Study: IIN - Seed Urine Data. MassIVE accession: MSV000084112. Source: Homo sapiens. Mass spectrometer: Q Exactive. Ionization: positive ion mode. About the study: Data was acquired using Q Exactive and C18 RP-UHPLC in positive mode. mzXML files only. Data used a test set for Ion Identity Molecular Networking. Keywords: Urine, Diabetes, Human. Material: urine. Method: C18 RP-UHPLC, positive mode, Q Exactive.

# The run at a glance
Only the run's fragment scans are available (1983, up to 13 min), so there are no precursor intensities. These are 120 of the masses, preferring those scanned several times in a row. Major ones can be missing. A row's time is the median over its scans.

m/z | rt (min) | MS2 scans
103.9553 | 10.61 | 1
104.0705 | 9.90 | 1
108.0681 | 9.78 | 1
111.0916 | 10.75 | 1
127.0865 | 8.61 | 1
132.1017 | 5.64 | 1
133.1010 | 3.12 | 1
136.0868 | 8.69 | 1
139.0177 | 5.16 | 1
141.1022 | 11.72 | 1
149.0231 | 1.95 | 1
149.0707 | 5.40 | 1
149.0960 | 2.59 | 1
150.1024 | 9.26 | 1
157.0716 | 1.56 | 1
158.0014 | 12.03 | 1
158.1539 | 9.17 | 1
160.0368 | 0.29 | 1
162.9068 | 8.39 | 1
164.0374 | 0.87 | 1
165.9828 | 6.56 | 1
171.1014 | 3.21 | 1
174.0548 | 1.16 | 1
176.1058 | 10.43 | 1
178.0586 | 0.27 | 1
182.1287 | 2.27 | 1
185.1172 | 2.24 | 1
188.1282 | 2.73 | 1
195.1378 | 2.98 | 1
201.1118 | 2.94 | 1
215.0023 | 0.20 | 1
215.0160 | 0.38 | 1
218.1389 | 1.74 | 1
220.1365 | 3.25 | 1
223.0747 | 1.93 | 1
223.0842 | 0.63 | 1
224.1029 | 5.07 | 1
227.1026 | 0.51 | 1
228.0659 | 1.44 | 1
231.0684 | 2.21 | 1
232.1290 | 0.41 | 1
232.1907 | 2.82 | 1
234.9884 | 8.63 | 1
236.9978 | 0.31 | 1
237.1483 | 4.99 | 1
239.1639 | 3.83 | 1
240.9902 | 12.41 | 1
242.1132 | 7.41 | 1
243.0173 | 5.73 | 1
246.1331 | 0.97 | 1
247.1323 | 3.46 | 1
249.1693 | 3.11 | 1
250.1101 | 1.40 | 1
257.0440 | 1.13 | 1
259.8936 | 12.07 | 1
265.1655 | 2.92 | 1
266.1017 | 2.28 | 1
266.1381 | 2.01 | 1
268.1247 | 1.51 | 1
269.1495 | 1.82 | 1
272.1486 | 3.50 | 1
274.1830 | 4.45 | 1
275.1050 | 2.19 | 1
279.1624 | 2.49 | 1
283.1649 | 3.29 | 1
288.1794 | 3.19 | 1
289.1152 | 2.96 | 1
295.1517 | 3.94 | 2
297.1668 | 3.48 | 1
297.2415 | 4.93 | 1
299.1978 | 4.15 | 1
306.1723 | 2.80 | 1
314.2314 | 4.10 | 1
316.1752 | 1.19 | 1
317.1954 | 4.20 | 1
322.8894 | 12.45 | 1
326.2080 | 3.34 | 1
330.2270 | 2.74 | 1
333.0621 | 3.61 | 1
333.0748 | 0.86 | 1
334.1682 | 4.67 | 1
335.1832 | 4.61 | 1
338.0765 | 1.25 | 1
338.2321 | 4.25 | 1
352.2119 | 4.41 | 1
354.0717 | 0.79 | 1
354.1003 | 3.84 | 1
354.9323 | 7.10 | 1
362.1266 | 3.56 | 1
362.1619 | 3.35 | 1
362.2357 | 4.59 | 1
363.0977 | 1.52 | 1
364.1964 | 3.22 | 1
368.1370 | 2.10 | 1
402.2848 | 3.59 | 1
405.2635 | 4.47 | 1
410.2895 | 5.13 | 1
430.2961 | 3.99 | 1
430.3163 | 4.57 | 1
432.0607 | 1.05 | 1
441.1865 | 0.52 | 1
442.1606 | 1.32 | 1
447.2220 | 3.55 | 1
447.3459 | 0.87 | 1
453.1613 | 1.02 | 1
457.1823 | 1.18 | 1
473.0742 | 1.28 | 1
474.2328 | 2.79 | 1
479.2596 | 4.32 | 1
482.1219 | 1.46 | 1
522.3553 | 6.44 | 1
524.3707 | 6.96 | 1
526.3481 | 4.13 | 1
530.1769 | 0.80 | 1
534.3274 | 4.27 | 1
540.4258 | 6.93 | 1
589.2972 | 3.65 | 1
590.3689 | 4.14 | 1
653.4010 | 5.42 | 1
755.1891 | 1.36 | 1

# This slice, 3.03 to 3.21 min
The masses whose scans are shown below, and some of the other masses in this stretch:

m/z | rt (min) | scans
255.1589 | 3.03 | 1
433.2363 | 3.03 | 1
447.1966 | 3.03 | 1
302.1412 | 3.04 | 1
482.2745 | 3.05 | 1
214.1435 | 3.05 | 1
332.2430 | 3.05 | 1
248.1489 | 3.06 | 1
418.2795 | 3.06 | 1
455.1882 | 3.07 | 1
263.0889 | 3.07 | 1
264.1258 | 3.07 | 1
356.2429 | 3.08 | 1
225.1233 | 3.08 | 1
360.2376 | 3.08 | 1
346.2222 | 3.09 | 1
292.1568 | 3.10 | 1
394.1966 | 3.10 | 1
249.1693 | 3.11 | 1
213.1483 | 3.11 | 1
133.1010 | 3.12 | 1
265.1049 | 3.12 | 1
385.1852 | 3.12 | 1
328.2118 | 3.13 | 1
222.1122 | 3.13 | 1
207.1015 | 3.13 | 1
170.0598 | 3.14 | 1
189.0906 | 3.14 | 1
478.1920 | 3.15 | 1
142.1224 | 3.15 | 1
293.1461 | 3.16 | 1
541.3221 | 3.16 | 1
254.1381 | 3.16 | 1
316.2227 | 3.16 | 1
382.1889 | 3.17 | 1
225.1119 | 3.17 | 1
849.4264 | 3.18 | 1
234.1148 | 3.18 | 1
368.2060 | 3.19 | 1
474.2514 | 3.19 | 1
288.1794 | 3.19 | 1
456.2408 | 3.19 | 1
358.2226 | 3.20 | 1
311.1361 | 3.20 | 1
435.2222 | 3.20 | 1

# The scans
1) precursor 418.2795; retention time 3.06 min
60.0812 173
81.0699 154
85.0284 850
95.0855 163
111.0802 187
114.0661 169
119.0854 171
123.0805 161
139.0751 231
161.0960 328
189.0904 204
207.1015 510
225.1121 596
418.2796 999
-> Tentatively the lipid CAR 14:1;O3 (C21H39NO7, [M+H]+). Confidence 0.53.
Peaks: m/z 60.0812 C3H10N+; m/z 81.0699 C6H9+; m/z 85.0284 C4H5O2+; m/z 95.0855 C7H11+; m/z 111.0802 C7H11O+; m/z 119.0854 C9H11+; m/z 123.0805 C8H11O+; m/z 139.0751 C8H11O2+; m/z 161.0960 C11H13O+; m/z 189.0904 C12H13O2+; m/z 207.1015 C12H15O3+; m/z 225.1121 C12H17O4+; m/z 418.2796 C21H40NO7+ (precursor)

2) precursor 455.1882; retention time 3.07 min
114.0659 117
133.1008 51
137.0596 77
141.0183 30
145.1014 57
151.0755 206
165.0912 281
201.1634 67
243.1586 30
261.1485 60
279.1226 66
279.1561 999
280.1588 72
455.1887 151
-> Best ion formula, uncertain: C20H32NaO10+. Confidence 0.59.
Peaks: m/z 133.1008 C10H13+; m/z 137.0596 C8H9O2+; m/z 145.1014 C11H13+; m/z 151.0755 C9H11O2+; m/z 165.0912 C10H13O2+; m/z 201.1634 C15H21+; m/z 261.1485 C16H21O3+; m/z 279.1226 C15H19O5+; m/z 279.1561 C14H24NaO4+; m/z 455.1887 C20H32NaO10+ (precursor)

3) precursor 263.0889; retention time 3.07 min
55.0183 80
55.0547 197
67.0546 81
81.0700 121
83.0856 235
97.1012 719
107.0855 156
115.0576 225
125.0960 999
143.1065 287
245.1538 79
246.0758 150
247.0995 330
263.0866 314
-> Best ion formula, uncertain: C12H16NaO5+. Confidence 0.73.
Peaks: m/z 55.0183 C3H3O+; m/z 55.0547 C4H7+; m/z 67.0546 C5H7+; m/z 81.0700 C6H9+; m/z 83.0856 C6H11+; m/z 97.1012 C7H13+; m/z 107.0855 C8H11+; m/z 125.0960 C8H13O+; m/z 143.1065 C8H15O2+; m/z 263.0866 C12H16NaO5+ (precursor)
Chance of each structure for C12H16O5 [M+Na]+: CMPF, CCCc1oc(CCC(=O)O)c(C(=O)O)c1C 10%; not listed 90%

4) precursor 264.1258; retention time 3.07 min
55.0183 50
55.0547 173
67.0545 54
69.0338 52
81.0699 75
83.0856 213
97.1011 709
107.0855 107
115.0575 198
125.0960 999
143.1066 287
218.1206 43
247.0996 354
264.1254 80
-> The ion is C11H22NO4S+. Confidence 1.00. Likely class: Carboxylic acids and derivatives.
Peaks: m/z 55.0183 C3H3O+; m/z 55.0547 C4H7+; m/z 67.0545 C5H7+; m/z 69.0338 C4H5O+; m/z 81.0699 C6H9+; m/z 83.0856 C6H11+; m/z 97.1011 C7H13+; m/z 107.0855 C8H11+; m/z 115.0575 C6H11S+; m/z 125.0960 C8H13O+; m/z 143.1066 C8H15O2+; m/z 218.1206 C10H20NO2S+ loss of CH2O2; m/z 247.0996 C11H19O4S+ loss of NH3; m/z 264.1254 C11H22NO4S+ (precursor)

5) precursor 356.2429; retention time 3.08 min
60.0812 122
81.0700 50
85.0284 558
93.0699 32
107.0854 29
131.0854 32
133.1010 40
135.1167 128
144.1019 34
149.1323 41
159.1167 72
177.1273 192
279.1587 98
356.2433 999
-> Level 3: CAR 12:2;O | C19H33NO5 | [M+H]+.
Peaks: m/z 60.0812 C3H10N+; m/z 81.0700 C6H9+; m/z 85.0284 C4H5O2+; m/z 93.0699 C7H9+; m/z 107.0854 C8H11+; m/z 131.0854 C10H11+; m/z 133.1010 C10H13+; m/z 135.1167 C10H15+; m/z 144.1019 C7H14NO2+; m/z 149.1323 C11H17+; m/z 159.1167 C12H15+; m/z 177.1273 C12H17O+; m/z 279.1587 C16H23O4+; m/z 356.2433 C19H34NO5+ (precursor)

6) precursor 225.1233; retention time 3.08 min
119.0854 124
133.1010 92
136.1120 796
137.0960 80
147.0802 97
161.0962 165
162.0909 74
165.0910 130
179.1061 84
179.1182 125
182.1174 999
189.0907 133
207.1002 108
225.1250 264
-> C11H17N2O3+; most likely C11H16N2O3 as [M+H]+. No structure assigned. Confidence 0.90.
Peaks: m/z 119.0854 C9H11+; m/z 133.1010 C10H13+ loss of CH4N2O3; m/z 136.1120 C9H14N+ loss of C2H3NO3; m/z 137.0960 C9H13O+ loss of C2H4N2O2; m/z 147.0802 C10H11O+ loss of CH6N2O2; m/z 162.0909 C10H12NO+ loss of CH5NO2; m/z 165.0910 C10H13O2+ loss of CH4N2O; m/z 179.1182 C10H15N2O+ loss of CH2O2; m/z 182.1174 C10H16NO2+ loss of HNCO; m/z 225.1250 C11H17N2O3+ (precursor)

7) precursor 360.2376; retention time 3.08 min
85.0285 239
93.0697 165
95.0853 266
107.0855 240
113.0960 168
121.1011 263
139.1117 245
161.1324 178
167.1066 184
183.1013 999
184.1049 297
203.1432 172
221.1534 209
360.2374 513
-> Best ion formula, uncertain: C18H34NO6+. Confidence 0.59.
Peaks: m/z 85.0285 C4H5O2+; m/z 93.0697 C7H9+; m/z 95.0853 C7H11+; m/z 107.0855 C8H11+; m/z 113.0960 C7H13O+; m/z 121.1011 C9H13+; m/z 139.1117 C9H15O+; m/z 161.1324 C12H17+; m/z 167.1066 C10H15O2+; m/z 183.1013 C10H15O3+; m/z 360.2374 C18H34NO6+ (precursor)

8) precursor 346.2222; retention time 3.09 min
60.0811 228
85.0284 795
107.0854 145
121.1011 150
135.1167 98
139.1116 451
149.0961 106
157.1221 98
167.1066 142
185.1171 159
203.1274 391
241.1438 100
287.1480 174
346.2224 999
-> Lipid: CAR 10:1;O2 (C17H31NO6, [M+H]+).
Peaks: m/z 60.0811 C3H10N+; m/z 85.0284 C4H5O2+; m/z 107.0854 C8H11+; m/z 121.1011 C9H13+; m/z 135.1167 C10H15+; m/z 139.1116 C9H15O+; m/z 149.0961 C10H13O+; m/z 157.1221 C9H17O2+; m/z 167.1066 C10H15O2+; m/z 185.1171 C10H17O3+; m/z 203.1274 C10H19O4+; m/z 241.1438 C13H21O4+; m/z 287.1480 C14H23O6+ loss of C3H9N; m/z 346.2224 C17H32NO6+ (precursor)

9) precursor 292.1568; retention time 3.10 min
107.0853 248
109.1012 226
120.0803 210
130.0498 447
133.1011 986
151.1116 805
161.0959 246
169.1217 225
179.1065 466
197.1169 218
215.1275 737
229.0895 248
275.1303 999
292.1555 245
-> Best ion formula, uncertain: C13H26NO4S+. Confidence 0.81.
Peaks: m/z 107.0853 C8H11+; m/z 109.1012 C8H13+; m/z 133.1011 C10H13+; m/z 151.1116 C10H15O+; m/z 161.0959 C11H13O+; m/z 169.1217 C10H17O2+; m/z 179.1065 C11H15O2+; m/z 197.1169 C11H17O3+; m/z 215.1275 C11H19O4+ loss of C2H7NS; m/z 229.0895 C11H17O3S+; m/z 275.1303 C13H23O4S+ loss of NH3; m/z 292.1555 C13H26NO4S+ (precursor)

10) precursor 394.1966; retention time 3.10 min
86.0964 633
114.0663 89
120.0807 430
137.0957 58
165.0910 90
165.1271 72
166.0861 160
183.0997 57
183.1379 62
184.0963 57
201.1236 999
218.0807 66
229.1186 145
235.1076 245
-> Tentatively Leu-Phe-Asp, CC(C)CC(N)C(=O)NC(Cc1ccccc1)C(=O)NC(CC(=O)O)C(=O)O or a related isomer (C19H27N3O6, [M+H]+). Confidence 0.51.
Peaks: m/z 86.0964 C5H12N+; m/z 114.0663 C4H8N3O+; m/z 120.0807 C8H10N+; m/z 137.0957 C9H13O+; m/z 165.0910 C10H13O2+; m/z 165.1271 C11H17O+; m/z 166.0861 C9H12NO2+; m/z 183.1379 C11H19O2+; m/z 184.0963 C9H14NO3+; m/z 201.1236 C9H17N2O3+; m/z 218.0807 C12H12NO3+; m/z 229.1186 C10H17N2O4+; m/z 235.1076 C12H15N2O3+

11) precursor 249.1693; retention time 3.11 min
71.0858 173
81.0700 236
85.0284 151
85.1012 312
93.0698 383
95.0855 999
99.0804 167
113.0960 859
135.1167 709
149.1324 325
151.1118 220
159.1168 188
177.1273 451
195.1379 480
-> C12H25O5+; most likely C12H24O5 as [M+H]+. No structure assigned. Confidence 1.00.
Peaks: m/z 71.0858 C5H11+; m/z 81.0700 C6H9+; m/z 85.0284 C4H5O2+; m/z 85.1012 C6H13+; m/z 93.0698 C7H9+; m/z 95.0855 C7H11+; m/z 99.0804 C6H11O+; m/z 113.0960 C7H13O+; m/z 135.1167 C10H15+; m/z 149.1324 C11H17+; m/z 151.1118 C10H15O+; m/z 159.1168 C12H15+; m/z 177.1273 C12H17O+; m/z 195.1379 C12H19O2+ loss of 3 H2O

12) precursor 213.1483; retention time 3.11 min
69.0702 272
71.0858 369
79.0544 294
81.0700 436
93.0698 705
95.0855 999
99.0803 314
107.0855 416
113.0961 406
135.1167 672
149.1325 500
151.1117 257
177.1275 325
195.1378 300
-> Elutes with scan 11, and the two masses fit one molecule, C12H24O5, as [M+H]+ there and [M+H-2H2O]+ here. That would make the ion C12H21O3+.
Peaks: m/z 69.0702 C5H9+; m/z 71.0858 C5H11+; m/z 79.0544 C6H7+; m/z 81.0700 C6H9+; m/z 93.0698 C7H9+; m/z 95.0855 C7H11+; m/z 99.0803 C6H11O+; m/z 107.0855 C8H11+; m/z 113.0961 C7H13O+; m/z 135.1167 C10H15+ loss of C2H6O3; m/z 149.1325 C11H17+ loss of CH2O2 + H2O; m/z 151.1117 C10H15O+ loss of C2H6O2; m/z 177.1275 C12H17O+ loss of 2 H2O; m/z 195.1378 C12H19O2+ loss of H2O

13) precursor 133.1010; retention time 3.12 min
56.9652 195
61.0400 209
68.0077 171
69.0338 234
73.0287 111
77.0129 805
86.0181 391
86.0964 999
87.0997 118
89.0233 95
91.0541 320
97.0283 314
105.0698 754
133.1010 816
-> Mass differences fit C2H4 to 105.0698, C3H6 to 91.0541. Fragments with one fitting formula: 105.0698 C8H9+, 91.0541 C7H7+. Commonly read as 91.0541 (benzyl or tropylium), though other structures fit.

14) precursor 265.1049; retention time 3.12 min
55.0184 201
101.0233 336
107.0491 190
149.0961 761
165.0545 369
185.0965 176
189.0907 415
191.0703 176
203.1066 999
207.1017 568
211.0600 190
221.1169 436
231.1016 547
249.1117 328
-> Best ion formula, uncertain: C12H18NaO5+. This scan alone may not settle the call. Confidence 0.69.
Peaks: m/z 55.0184 C3H3O+; m/z 101.0233 C4H5O3+; m/z 107.0491 C7H7O+; m/z 149.0961 C10H13O+; m/z 165.0545 C9H9O3+; m/z 189.0907 C12H13O2+; m/z 191.0703 C11H11O3+; m/z 207.1017 C12H15O3+

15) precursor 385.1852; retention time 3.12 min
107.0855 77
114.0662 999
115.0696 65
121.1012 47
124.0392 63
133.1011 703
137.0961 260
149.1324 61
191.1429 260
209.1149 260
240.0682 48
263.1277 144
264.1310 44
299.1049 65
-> C19H29O8+; most likely C19H28O8 as [M+H]+. No structure assigned. Confidence 0.87. Likely class: Fatty Acyls.
Peaks: m/z 107.0855 C8H11+; m/z 121.1012 C9H13+; m/z 133.1011 C10H13+; m/z 137.0961 C9H13O+; m/z 149.1324 C11H17+; m/z 191.1429 C13H19O+; m/z 263.1277 C15H19O4+
Chance of each structure for C19H28O8 [M+H]+: CC1=CC(=O)CC(C)(C)C1C=CC(C)OC1OC(C(=O)O)C(O)C(O)C1O (in silico) 13%; not listed 87%

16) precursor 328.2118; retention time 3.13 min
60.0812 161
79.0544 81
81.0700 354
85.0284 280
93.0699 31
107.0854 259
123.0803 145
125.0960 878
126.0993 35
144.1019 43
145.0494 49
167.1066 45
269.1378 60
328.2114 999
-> Appears at about the same time as scan 8, and together they fit one molecule, C17H31NO6, as [M+H]+ there and [M+H-H2O]+ here. The ion is then C17H30NO5+.
Peaks: m/z 60.0812 C3H10N+; m/z 79.0544 C6H7+; m/z 81.0700 C6H9+; m/z 85.0284 C4H5O2+; m/z 107.0854 C8H11+; m/z 123.0803 C8H11O+; m/z 125.0960 C8H13O+; m/z 144.1019 C7H14NO2+; m/z 145.0494 C6H9O4+; m/z 167.1066 C10H15O2+; m/z 269.1378 C14H21O5+ loss of C3H9N; m/z 328.2114 C17H30NO5+ (precursor)

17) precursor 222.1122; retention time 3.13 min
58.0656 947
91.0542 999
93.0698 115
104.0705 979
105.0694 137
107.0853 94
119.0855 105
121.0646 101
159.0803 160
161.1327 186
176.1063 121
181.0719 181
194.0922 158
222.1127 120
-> C12H16NO3+; most likely C12H15NO3 as [M+H]+. No structure assigned. Confidence 0.97. Likely class: Carboxylic acids and derivatives.
Peaks: m/z 58.0656 C3H8N+; m/z 91.0542 C7H7+; m/z 93.0698 C7H9+; m/z 104.0705 C4H10NO2+; m/z 105.0694 C8H9+; m/z 107.0853 C8H11+; m/z 119.0855 C9H11+; m/z 121.0646 C8H9O+; m/z 159.0803 C11H11O+ loss of CH5NO2; m/z 176.1063 C11H14NO+ loss of CH2O2; m/z 222.1127 C12H16NO3+ (precursor)

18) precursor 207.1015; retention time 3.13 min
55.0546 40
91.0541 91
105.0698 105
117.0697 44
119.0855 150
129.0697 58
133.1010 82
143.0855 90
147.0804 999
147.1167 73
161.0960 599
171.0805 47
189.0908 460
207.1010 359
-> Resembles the [M+H]+ spectrum of 7,8-dihydroxy-3,5,7-trimethyl-8H-isochromen-6-one (CC1=CC2=C(C)C(=O)C(C)(O)C(O)C2=CO1, m/z 223.0965); the precursor differs by -O. Ion C12H15O3+, neutral C12H14O3. The scaffold is a hypothesis.
Peaks: m/z 91.0541 C7H7+; m/z 105.0698 C8H9+; m/z 117.0697 C9H9+ loss of C3H6O3; m/z 119.0855 C9H11+ loss of C3H4O3; m/z 129.0697 C10H9+ loss of C2H6O3; m/z 133.1010 C10H13+ loss of C2H2O3; m/z 143.0855 C11H11+ loss of CH2O2 + H2O; m/z 147.0804 C10H11O+ loss of C2H4O2; m/z 161.0960 C11H13O+ loss of CH2O2; m/z 189.0908 C12H13O2+ loss of H2O; m/z 207.1010 C12H15O3+ (precursor)

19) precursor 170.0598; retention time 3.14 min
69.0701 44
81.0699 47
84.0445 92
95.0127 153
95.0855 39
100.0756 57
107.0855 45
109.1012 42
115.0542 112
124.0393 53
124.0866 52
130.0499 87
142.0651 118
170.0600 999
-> The ion is C11H8NO+. This scan alone may not settle the call.

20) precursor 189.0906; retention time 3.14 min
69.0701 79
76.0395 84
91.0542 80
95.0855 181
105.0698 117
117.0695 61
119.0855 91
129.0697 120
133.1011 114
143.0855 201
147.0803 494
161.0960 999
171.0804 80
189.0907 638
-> Appears at about the same time as scan 18, and together they fit one molecule, C12H14O3, as [M+H]+ there and [M+H-H2O]+ here. The ion is then C12H13O2+.
Peaks: m/z 69.0701 C5H9+; m/z 91.0542 C7H7+ loss of C5H6O2; m/z 105.0698 C8H9+ loss of C4H4O2; m/z 117.0695 C9H9+ loss of C3H4O2; m/z 119.0855 C9H11+ loss of C3H2O2; m/z 129.0697 C10H9+ loss of C2H4O2; m/z 133.1011 C10H13+ loss of C2O2; m/z 143.0855 C11H11+ loss of CH2O2; m/z 147.0803 C10H11O+ loss of C2H2O; m/z 161.0960 C11H13O+ loss of CO; m/z 171.0804 C12H11O+ loss of H2O; m/z 189.0907 C12H13O2+ (precursor)

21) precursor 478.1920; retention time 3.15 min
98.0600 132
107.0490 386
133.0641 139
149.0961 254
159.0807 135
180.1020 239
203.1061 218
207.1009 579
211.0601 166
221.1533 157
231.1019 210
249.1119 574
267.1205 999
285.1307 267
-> The ion is C20H32NO12+. Confidence 0.99.
Peaks: m/z 107.0490 C7H7O+; m/z 133.0641 C9H9O+; m/z 149.0961 C10H13O+; m/z 159.0807 C11H11O+; m/z 180.1020 C10H14NO2+; m/z 203.1061 C13H15O2+; m/z 207.1009 C12H15O3+; m/z 211.0601 C10H11O5+; m/z 221.1533 C14H21O2+; m/z 231.1019 C14H15O3+; m/z 249.1119 C14H17O4+

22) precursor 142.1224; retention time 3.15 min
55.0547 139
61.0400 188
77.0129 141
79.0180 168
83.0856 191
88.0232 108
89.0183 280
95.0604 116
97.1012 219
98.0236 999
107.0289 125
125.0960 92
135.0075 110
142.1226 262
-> The ion is C8H16NO+. Much of the strong signal is not assigned to this ion.

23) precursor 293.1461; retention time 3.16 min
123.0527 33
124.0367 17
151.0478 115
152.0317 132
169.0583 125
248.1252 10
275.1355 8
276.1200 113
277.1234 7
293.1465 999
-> Tentatively the lipid FA 8:1 amide of glutamine (C13H22N2O4, [M+Na]+). Confidence 0.57.
Peaks: m/z 123.0527 C4H8N2NaO+; m/z 124.0367 C4H7NNaO2+; m/z 151.0478 C5H8N2NaO2+; m/z 152.0317 C5H7NNaO3+; m/z 169.0583 C5H10N2NaO3+; m/z 248.1252 C12H19NNaO3+ loss of CH3NO; m/z 275.1355 C13H20N2NaO3+ loss of H2O; m/z 276.1200 C13H19NNaO4+ loss of NH3; m/z 293.1465 C13H22N2NaO4+ (precursor)

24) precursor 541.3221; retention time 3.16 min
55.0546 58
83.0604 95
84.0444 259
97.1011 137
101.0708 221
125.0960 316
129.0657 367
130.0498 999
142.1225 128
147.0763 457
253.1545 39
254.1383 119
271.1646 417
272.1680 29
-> Comes out with scan 23, and together they fit one molecule, C13H22N2O4, as [M+Na]+ there and [2M+H]+ here. The ion is then C26H45N4O8+.
Peaks: m/z 55.0546 C4H7+; m/z 83.0604 C4H7N2+; m/z 84.0444 C4H6NO+; m/z 97.1011 C7H13+; m/z 101.0708 C4H9N2O+; m/z 125.0960 C8H13O+; m/z 129.0657 C5H9N2O2+; m/z 130.0498 C5H8NO3+; m/z 142.1225 C8H16NO+; m/z 147.0763 C5H11N2O3+; m/z 254.1383 C13H20NO4+; m/z 271.1646 C13H23N2O4+

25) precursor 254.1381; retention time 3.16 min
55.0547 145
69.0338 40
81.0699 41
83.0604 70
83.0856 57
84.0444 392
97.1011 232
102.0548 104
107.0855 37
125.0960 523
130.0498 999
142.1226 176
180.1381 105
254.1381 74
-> The ion is C13H20NO4+. Confidence 0.99. Likely class: Carboxylic acids and derivatives.
Peaks: m/z 55.0547 C4H7+; m/z 69.0338 C4H5O+; m/z 81.0699 C6H9+; m/z 83.0856 C6H11+; m/z 84.0444 C4H6NO+; m/z 97.1011 C7H13+; m/z 102.0548 C4H8NO2+; m/z 125.0960 C8H13O+; m/z 130.0498 C5H8NO3+; m/z 142.1226 C8H16NO+; m/z 180.1381 C11H18NO+ loss of C2H2O3; m/z 254.1381 C13H20NO4+ (precursor)

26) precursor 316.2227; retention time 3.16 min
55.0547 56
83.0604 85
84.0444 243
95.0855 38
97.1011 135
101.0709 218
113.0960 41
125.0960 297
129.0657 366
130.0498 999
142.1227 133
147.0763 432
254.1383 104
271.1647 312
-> C15H30N3O4+; most likely C15H26N2O4 as [M+NH4]+. No structure assigned. Confidence 0.77. Likely class: Carboxylic acids and derivatives.
Peaks: m/z 55.0547 C4H7+; m/z 83.0604 C4H7N2+; m/z 84.0444 C4H6NO+; m/z 97.1011 C7H13+; m/z 101.0709 C4H9N2O+; m/z 113.0960 C7H13O+; m/z 125.0960 C8H13O+; m/z 129.0657 C5H9N2O2+; m/z 130.0498 C5H8NO3+; m/z 142.1227 C8H16NO+; m/z 147.0763 C5H11N2O3+; m/z 271.1647 C13H23N2O4+ loss of C2H7N

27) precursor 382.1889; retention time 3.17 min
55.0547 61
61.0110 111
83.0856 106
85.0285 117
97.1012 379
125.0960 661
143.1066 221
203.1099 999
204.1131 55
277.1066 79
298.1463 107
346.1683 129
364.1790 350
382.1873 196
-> Best ion formula, uncertain: C16H32NO7S+. Confidence 0.51.
Peaks: m/z 55.0547 C4H7+; m/z 61.0110 C2H5S+; m/z 83.0856 C6H11+; m/z 85.0285 C4H5O2+; m/z 97.1012 C7H13+; m/z 125.0960 C8H13O+; m/z 143.1066 C8H15O2+; m/z 203.1099 C10H19O2S+; m/z 298.1463 C15H24NO3S+; m/z 346.1683 C16H28NO5S+ loss of 2 H2O; m/z 364.1790 C16H30NO6S+ loss of H2O; m/z 382.1873 C16H32NO7S+ (precursor)

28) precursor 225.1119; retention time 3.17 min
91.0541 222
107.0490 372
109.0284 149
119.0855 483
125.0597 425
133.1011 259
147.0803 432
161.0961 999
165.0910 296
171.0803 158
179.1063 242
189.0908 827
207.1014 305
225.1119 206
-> The ion is C12H17O4+. Confidence 1.00.
Peaks: m/z 91.0541 C7H7+; m/z 107.0490 C7H7O+; m/z 109.0284 C6H5O2+; m/z 119.0855 C9H11+; m/z 125.0597 C7H9O2+; m/z 133.1011 C10H13+ loss of C2H4O4; m/z 147.0803 C10H11O+ loss of C2H6O3; m/z 161.0961 C11H13O+ loss of CH2O2 + H2O; m/z 165.0910 C10H13O2+ loss of C2H4O2; m/z 171.0803 C12H11O+ loss of 3 H2O; m/z 179.1063 C11H15O2+ loss of CH2O2; m/z 189.0908 C12H13O2+ loss of 2 H2O; m/z 207.1014 C12H15O3+ loss of H2O; m/z 225.1119 C12H17O4+ (precursor)

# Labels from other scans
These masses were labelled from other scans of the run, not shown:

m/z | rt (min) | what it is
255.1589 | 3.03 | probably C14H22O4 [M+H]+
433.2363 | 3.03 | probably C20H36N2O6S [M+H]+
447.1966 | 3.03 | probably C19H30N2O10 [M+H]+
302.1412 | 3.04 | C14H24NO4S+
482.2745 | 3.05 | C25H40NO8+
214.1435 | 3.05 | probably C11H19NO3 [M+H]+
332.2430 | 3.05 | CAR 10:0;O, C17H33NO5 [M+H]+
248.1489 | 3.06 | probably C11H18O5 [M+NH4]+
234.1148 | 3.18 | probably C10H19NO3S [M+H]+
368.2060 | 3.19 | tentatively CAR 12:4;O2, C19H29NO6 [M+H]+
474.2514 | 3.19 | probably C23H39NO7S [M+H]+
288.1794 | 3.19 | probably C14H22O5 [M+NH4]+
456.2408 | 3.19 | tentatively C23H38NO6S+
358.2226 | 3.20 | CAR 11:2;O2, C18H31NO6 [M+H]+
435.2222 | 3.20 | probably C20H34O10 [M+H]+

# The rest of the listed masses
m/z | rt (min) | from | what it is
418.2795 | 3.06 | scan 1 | tentatively CAR 14:1;O3, C21H39NO7 [M+H]+
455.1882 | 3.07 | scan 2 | tentatively C20H32NaO10+
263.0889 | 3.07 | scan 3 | tentatively C12H16NaO5+
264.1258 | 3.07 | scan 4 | C11H22NO4S+
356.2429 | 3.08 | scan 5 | CAR 12:2;O, C19H33NO5 [M+H]+
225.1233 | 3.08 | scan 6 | probably C11H16N2O3 [M+H]+
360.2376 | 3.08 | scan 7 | tentatively C18H34NO6+
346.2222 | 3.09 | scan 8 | CAR 10:1;O2, C17H31NO6 [M+H]+
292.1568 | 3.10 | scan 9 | tentatively C13H26NO4S+
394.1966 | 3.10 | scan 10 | tentatively Leu-Phe-Asp or an isomer, C19H27N3O6 [M+H]+
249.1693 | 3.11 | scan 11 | probably C12H24O5 [M+H]+
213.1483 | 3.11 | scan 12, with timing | probably [M+H-2H2O]+ of the molecule that gives 249.1693 (C12H24O5)
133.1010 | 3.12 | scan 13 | unknown
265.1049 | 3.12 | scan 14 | tentatively C12H18NaO5+
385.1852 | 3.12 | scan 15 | probably C19H28O8 [M+H]+
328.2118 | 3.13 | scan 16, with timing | probably [M+H-H2O]+ of the molecule that gives 346.2222 (CAR 10:1;O2)
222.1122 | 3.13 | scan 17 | probably C12H15NO3 [M+H]+
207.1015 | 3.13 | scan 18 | probably C12H14O3 [M+H]+
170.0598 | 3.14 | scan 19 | probably C11H8NO+
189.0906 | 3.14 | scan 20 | C12H13O2+
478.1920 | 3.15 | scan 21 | C20H32NO12+
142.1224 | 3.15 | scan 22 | probably C8H16NO+ (the spectrum may be mixed)
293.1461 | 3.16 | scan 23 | tentatively FA 8:1 amide of glutamine, C13H22N2O4 [M+Na]+
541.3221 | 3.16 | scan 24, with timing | probably [2M+H]+ of the molecule that gives 293.1461 (tentatively FA 8:1 amide of glutamine)
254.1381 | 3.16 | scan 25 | C13H20NO4+
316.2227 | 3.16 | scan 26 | probably C15H26N2O4 [M+NH4]+
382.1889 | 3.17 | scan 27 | tentatively C16H32NO7S+
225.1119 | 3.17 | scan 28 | C12H17O4+
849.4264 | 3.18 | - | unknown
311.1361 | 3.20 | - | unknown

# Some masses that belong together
- At 3.09 min, 2 masses probably come from one molecule, CAR 10:1;O2 (C17H31NO6): 346.2222 [M+H]+ and 328.2118 [M+H-H2O]+.
- At 3.11 min, 2 masses probably come from one molecule, C12H24O5: 249.1693 [M+H]+ and 213.1483 [M+H-2H2O]+.
- At 3.16 min, 2 masses probably come from one molecule, tentatively FA 8:1 amide of glutamine (C13H22N2O4): 293.1461 [M+Na]+ and 541.3221 [2M+H]+.